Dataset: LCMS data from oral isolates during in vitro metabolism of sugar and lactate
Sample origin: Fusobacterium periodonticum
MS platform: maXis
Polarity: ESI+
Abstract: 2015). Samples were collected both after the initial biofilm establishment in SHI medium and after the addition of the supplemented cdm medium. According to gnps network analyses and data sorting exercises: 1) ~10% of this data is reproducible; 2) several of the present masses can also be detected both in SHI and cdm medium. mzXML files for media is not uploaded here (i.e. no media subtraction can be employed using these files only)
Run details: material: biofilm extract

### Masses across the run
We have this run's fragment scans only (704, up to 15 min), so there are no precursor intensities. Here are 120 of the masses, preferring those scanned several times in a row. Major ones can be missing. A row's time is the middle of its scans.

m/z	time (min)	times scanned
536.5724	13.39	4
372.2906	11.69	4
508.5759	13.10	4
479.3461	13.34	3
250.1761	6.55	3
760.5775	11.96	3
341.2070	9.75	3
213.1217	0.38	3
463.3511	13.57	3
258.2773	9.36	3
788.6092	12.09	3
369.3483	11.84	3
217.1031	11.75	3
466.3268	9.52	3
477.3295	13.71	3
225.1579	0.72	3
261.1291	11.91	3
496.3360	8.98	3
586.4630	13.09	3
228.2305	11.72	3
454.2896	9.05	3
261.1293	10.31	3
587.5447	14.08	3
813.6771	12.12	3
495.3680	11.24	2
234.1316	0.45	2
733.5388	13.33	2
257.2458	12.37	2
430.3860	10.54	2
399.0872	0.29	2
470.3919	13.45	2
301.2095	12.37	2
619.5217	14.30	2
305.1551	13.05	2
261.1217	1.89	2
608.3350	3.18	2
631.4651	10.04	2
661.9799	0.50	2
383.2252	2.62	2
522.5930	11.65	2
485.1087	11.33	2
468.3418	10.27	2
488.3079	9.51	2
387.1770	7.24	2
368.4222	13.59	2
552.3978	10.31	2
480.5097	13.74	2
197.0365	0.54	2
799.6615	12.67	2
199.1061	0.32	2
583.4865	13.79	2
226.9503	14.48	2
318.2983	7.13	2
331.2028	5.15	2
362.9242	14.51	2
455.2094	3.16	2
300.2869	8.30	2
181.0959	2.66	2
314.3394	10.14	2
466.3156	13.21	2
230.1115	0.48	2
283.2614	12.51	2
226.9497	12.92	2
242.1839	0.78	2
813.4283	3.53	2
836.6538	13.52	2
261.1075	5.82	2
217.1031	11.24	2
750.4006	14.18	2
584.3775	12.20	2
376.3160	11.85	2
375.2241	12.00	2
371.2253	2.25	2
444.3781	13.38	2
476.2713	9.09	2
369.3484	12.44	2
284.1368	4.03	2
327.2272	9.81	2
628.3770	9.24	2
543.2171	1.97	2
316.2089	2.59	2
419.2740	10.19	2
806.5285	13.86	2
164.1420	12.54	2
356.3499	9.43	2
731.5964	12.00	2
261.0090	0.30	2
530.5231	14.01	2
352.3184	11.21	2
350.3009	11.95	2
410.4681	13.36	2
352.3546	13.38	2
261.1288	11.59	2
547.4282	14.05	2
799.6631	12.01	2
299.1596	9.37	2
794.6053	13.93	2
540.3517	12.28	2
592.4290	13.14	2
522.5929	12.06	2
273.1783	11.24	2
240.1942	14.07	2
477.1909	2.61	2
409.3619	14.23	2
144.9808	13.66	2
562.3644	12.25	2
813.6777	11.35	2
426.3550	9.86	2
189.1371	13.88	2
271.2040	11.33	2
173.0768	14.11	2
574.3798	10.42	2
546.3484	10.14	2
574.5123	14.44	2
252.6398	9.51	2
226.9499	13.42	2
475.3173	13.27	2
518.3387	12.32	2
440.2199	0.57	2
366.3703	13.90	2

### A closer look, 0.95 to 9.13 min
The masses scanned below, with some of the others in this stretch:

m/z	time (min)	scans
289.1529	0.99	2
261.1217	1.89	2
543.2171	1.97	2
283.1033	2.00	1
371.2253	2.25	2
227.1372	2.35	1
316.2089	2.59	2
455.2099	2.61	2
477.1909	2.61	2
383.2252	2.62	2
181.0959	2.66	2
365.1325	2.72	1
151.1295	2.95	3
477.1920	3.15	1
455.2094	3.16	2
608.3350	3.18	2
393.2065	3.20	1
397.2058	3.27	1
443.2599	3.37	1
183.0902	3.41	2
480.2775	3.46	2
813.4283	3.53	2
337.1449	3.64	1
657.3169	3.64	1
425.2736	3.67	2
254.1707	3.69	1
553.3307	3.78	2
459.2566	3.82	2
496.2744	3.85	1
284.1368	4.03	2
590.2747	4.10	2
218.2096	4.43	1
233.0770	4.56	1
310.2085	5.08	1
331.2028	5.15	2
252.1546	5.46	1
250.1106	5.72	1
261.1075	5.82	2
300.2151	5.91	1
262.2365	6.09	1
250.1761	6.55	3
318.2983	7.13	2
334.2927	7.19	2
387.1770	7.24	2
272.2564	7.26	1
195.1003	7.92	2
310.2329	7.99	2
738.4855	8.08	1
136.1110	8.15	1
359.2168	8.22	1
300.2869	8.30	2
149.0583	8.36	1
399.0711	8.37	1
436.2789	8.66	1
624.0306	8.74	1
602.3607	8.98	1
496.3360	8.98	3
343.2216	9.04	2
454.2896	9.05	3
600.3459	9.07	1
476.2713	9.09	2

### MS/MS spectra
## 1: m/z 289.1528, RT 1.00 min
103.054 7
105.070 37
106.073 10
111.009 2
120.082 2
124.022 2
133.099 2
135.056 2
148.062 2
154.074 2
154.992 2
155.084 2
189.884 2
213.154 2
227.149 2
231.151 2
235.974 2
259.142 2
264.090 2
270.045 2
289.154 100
Candidate ion formulas, none certain: C16H21N2O3+ 0.37. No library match.

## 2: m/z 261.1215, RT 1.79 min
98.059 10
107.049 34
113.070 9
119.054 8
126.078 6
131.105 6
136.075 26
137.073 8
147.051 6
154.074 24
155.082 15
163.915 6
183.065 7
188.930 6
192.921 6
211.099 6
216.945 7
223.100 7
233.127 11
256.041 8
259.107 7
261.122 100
The ion is C14H17N2O3+. A better scan would help confirm this.

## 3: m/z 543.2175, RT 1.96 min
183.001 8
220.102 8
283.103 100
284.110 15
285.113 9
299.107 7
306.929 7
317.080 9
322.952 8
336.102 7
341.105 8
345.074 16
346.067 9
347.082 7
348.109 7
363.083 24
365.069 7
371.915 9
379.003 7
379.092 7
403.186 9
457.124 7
The ion is C28H32N4NaO6+. A better scan would help confirm this.
Peaks: 348.109: C21H15N3NaO+ loss of C7H17NO5 | 183.001: C4H4N2NaO5+

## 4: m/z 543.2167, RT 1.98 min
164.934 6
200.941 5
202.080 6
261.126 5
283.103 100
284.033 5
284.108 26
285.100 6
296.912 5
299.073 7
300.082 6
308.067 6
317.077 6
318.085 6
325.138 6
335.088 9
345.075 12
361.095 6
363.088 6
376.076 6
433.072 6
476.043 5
Tentative composition C28H32N4NaO6+. A better scan would help confirm this.
Peaks: 376.076: C19H15NNaO6+ loss of C9H17N3 | 363.088: C21H15O6+ loss of C7H17N4Na | 361.095: C19H13N4O4+ loss of C9H19NaO2 | 300.082: C14H15NNaO5+

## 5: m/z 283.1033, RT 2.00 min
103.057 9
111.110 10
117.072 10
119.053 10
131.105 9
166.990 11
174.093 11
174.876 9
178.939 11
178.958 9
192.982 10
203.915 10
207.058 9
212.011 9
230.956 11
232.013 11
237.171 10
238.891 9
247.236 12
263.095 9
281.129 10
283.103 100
Tentative composition C14H16N2NaO3+. This ion alone may not settle the call.

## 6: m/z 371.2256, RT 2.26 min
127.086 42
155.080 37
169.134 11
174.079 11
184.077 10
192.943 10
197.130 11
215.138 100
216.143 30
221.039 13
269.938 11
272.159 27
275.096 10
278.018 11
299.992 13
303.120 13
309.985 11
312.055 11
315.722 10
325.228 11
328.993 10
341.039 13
Tentative composition C17H31N4O5+. A better scan would help confirm this.
Peaks: 272.159: C12H22N3O4+ loss of C5H9NO | 215.138: C10H19N2O3+ loss of C7H12N2O2 | 197.130: C10H17N2O2+ loss of C7H14N2O3 | 184.077: C12H10NO+ | 169.134: C9H17N2O+ | 155.080: C7H11N2O2+ | 127.086: C6H11N2O+
Ranked candidates for C17H30N4O5 [M+H]+: CC(C)C(N)C(=O)NCC(=O)N1CCCC1C(=O)NC(C(=O)O)C(C)C (in silico) (12%) | none of these (88%)

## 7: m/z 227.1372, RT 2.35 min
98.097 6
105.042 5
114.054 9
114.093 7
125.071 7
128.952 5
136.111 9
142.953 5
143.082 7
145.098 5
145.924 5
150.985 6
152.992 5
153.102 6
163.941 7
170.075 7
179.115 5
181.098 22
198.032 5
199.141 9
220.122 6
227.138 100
The ion is C11H19N2O3+. A better scan would help confirm this.

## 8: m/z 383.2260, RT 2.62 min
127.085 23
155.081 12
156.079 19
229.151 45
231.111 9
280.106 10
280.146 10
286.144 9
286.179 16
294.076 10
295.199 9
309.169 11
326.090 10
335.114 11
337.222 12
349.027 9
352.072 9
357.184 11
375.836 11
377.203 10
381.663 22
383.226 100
Tentative composition C18H31N4O5+. A better scan would help confirm this.
Peaks: 383.226: precursor | 337.222: C17H29N4O3+ loss of CH2O2 | 286.144: C17H20NO3+ | 280.146: C17H18N3O+ | 231.111: C8H15N4O4+ loss of C10H16O | 229.151: C11H21N2O3+ loss of C7H10N2O2 | 156.079: C11H10N+ | 155.081: C7H11N2O2+ | 127.085: C6H11N2O+

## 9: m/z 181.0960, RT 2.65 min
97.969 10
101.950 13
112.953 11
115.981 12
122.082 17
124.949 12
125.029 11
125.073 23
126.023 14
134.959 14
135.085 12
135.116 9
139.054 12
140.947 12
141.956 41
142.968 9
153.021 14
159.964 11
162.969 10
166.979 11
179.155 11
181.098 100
Tentative composition C9H13N2O2+. A better scan would help confirm this. Some main peaks are unassigned, so the spectrum may be mixed.

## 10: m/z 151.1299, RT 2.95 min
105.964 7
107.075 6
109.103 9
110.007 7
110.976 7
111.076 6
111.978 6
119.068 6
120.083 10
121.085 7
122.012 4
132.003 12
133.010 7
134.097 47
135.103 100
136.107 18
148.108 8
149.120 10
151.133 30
Low-mass fragments fit 121.085 C5H13O3+. No confident formula. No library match.

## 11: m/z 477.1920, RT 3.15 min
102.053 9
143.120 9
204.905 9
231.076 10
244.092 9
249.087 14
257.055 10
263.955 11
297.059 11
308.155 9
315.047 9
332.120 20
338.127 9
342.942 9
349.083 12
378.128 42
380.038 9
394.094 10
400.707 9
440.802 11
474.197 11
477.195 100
Low-mass fragments fit 102.053 C4H8NO2+. No confident formula. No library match.

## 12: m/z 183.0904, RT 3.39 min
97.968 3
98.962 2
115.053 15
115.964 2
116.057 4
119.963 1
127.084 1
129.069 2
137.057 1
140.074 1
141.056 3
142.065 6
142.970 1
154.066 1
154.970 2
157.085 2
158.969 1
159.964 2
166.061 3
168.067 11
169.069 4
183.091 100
The ion is C12H11N2+. A better scan would help confirm this.
Peaks: 183.091: precursor | 154.066: C11H8N+ loss of CH3N | 142.065: C10H8N+ loss of C2H3N | 129.069: C10H9+ loss of C2H2N2 | 115.053: C9H7+ loss of C3H4N2

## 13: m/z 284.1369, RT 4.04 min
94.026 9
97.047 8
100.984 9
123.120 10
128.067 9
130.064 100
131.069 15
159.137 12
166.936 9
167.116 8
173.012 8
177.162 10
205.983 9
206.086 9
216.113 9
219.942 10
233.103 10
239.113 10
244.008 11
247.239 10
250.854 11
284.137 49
[M+H]+ of C16H17N3O2: cyclo(L-Trp-L-Pro), O=C1NC(Cc2c[nH]c3ccccc23)C(=O)N2CCCC12, or an isomer much like it. Likely class: Carboxylic acids and derivatives. A better scan would help confirm this.
Peaks: 284.137: precursor | 216.113: C12H14N3O+ loss of C4H4O | 130.064: C9H8N+ loss of C7H10N2O2

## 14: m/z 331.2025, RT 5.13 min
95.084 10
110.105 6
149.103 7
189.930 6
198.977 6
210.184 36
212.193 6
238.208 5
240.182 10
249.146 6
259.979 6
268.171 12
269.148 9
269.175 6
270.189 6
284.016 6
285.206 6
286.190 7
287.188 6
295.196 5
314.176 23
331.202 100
Precursor loses NH3 to 314.176. Candidate ion formulas, none certain: C19H27N2O3+ 0.81. If right, neutral C19H26N2O3, [M+H]+. Under C19H27N2O3+: fragments: 314.176 C19H24NO3+, 268.171 C18H22NO+, 249.146 C15H21O3+, 210.184 C13H24NO+, 95.084 C7H11+. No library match.

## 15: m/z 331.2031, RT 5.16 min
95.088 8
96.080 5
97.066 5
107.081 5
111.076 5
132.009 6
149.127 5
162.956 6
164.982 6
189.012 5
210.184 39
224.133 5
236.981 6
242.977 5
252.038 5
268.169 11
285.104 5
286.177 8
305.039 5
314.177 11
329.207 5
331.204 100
Candidate ion formulas, none certain: C19H27N2O3+ 0.58. If right, neutral C19H26N2O3, [M+H]+. Under C19H27N2O3+: assigned ions: 314.177 C19H24NO3+, 286.177 C18H24NO2+, 268.169 C18H22NO+, 210.184 C13H24NO+, 149.127 C6H17N2O2+, 107.081 C3H11N2O2+, 97.066 C6H9O+, 96.080 C6H10N+. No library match.

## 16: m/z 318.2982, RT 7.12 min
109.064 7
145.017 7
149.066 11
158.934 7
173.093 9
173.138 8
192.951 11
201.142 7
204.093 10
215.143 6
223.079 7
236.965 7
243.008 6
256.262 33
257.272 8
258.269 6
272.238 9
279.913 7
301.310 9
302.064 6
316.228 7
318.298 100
Tentative composition C18H40NO3+. A better scan would help confirm this.

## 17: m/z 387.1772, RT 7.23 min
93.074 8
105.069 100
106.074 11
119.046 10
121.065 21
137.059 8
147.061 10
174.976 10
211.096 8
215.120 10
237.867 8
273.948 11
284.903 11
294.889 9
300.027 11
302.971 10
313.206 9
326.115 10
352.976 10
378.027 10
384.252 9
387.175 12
Tentative composition C22H27O6+. A better scan would help confirm this.
Peaks: 387.175: precursor | 211.096: C11H15O4+ loss of C11H12O2 | 137.059: C8H9O2+ | 121.065: C8H9O+ | 105.069: C8H9+
Ranked candidates for C22H26O6 [M+H]+: Cc1ccc(C2OC3COC(c4ccc(C)cc4)OC3C(C(O)CO)O2)cc1 (28%) | Cc1cccc(C2OC3COC(c4cccc(C)c4)OC3C(C(O)CO)O2)c1 (5%) | Cc1ccc(C2OC3COC(c4ccccc4C)OC3C(C(O)CO)O2)cc1 (3%) | none of these (64%)

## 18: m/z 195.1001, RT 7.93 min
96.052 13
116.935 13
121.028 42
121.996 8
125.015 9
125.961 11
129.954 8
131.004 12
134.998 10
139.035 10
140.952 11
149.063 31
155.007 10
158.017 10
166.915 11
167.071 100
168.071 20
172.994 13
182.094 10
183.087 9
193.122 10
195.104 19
The ion is C11H15O3+. A better scan would help confirm this. Some main peaks are unassigned, so the spectrum may be mixed.

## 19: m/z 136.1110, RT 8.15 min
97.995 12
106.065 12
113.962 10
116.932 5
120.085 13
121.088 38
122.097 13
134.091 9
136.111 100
The ion is C9H14N+. A better scan would help confirm this.
Peaks: 136.111: precursor | 122.097: C8H12N+ loss of CH2 | 106.065: C7H8N+ loss of C2H6

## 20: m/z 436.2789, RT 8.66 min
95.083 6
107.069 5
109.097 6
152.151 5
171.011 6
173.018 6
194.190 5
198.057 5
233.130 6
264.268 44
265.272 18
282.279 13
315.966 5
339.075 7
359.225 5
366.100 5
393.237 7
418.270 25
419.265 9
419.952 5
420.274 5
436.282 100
Low-mass fragments fit 107.069 C4H11O3+. No confident formula. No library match.

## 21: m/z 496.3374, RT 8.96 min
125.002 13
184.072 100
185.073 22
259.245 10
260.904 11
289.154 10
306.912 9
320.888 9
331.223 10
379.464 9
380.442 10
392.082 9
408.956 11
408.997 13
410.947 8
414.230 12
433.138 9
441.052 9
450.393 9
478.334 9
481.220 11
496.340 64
The ion is C24H51NO7P+. A better scan would help confirm this.
Peaks: 496.340: precursor | 331.223: C21H31O3+ | 184.072: C5H15NO4P+

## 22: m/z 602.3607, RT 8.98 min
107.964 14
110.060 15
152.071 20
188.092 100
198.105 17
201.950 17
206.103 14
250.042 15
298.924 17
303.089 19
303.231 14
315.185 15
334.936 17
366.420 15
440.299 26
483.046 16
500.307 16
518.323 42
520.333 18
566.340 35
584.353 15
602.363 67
Precursor loses 2 H2O to 566.340. Candidate ion formulas, none certain: C27H58NO9P2+ 0.33. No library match.

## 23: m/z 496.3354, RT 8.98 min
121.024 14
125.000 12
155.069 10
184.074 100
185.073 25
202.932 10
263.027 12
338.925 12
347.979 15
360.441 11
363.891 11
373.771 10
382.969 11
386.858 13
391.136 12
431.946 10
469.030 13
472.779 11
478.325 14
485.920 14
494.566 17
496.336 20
The ion is C24H51NO7P+. A better scan would help confirm this.

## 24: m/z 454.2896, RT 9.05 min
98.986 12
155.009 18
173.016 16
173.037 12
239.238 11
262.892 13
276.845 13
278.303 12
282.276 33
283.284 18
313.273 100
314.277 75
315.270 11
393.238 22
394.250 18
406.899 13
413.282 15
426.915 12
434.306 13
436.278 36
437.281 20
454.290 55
Tentatively the lipid LPE 16:0 (C21H44NO7P, [M+H]+). A better scan would help confirm this.
Peaks: 454.290: precursor | 436.278: C21H43NO6P+ loss of H2O | 393.238: C19H38O6P+ loss of C2H7NO | 313.273: C19H37O3+ loss of C2H8NO4P | 282.276: C18H36NO+ loss of C3H9O6P | 239.238: C16H31O+ | 155.009: C3H8O5P+

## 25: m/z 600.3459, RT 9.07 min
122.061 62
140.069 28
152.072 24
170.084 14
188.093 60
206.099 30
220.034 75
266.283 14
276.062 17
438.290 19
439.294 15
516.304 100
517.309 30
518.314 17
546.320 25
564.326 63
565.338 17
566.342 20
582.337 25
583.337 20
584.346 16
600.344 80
Precursor loses H2O to 582.337, 2 H2O to 564.326, C6H10O5 to 438.290. No confident formula. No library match.

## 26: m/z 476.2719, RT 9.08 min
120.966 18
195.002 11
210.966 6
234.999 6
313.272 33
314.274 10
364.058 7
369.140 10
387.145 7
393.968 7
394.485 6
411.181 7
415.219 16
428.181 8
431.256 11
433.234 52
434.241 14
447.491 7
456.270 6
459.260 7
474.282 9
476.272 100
Comes out with scan 24, and together they fit one molecule, C21H44NO7P, as [M+H]+ there and [M+Na]+ here. Tentatively the lipid LPE 16:0 (C21H44NO7P, [M+Na]+).

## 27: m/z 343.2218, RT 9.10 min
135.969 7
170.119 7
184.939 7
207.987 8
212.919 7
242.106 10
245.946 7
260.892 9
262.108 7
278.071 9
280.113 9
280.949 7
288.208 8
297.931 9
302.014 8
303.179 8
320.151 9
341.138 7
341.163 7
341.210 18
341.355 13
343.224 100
Tentative composition C20H32NaO3+. A better scan would help confirm this.

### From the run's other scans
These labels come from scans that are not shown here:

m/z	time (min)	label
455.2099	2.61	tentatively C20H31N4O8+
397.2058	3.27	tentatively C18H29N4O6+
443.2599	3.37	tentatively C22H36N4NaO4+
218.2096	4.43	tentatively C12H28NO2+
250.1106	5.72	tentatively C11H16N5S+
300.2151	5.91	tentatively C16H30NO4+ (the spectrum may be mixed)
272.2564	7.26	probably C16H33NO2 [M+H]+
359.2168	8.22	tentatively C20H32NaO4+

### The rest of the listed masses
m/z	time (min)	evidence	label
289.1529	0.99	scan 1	unknown
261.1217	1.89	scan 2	probably C14H17N2O3+
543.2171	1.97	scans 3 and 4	probably C28H32N4NaO6+
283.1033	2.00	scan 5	tentatively C14H16N2NaO3+
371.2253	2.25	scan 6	tentatively C17H31N4O5+
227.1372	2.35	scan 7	probably C11H19N2O3+
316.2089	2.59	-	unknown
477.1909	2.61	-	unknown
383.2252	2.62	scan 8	tentatively C18H31N4O5+
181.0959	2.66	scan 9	tentatively C9H13N2O2+ (the spectrum may be mixed)
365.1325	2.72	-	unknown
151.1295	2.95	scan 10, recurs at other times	unknown (perhaps background, or a peak's tail)
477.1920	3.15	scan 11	unknown
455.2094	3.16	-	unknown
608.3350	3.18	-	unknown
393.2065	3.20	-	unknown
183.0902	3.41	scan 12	probably C12H11N2+
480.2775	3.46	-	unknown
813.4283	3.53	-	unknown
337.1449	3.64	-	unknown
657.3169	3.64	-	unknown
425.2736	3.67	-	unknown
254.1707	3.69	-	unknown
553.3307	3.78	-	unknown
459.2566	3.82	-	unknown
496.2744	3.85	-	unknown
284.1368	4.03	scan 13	likely cyclo(L-Trp-L-Pro) or an isomer, C16H17N3O2 [M+H]+
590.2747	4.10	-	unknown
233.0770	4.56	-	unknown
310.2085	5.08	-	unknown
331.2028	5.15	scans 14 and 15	unknown
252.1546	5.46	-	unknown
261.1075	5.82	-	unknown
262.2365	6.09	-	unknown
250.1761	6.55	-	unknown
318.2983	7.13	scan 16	tentatively C18H40NO3+
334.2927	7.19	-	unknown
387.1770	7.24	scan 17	tentatively C22H27O6+
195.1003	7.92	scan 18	probably C11H15O3+ (the spectrum may be mixed)
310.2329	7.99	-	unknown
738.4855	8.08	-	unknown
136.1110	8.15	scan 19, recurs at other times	probably C9H14N+ (perhaps background, or a peak's tail)
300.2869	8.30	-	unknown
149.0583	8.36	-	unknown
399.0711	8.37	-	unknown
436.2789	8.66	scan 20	unknown
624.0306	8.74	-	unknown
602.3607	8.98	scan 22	unknown
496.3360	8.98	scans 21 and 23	probably C24H51NO7P+
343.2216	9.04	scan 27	tentatively C20H32NaO3+
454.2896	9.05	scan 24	tentatively LPE 16:0, C21H44NO7P [M+H]+
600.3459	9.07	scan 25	unknown
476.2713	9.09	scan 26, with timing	probably [M+Na]+ of the molecule that gives 454.2896 (tentatively LPE 16:0)

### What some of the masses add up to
- At 9.05 min, 2 masses probably come from one molecule, tentatively LPE 16:0 (C21H44NO7P): 454.2896 [M+H]+ and 476.2713 [M+Na]+.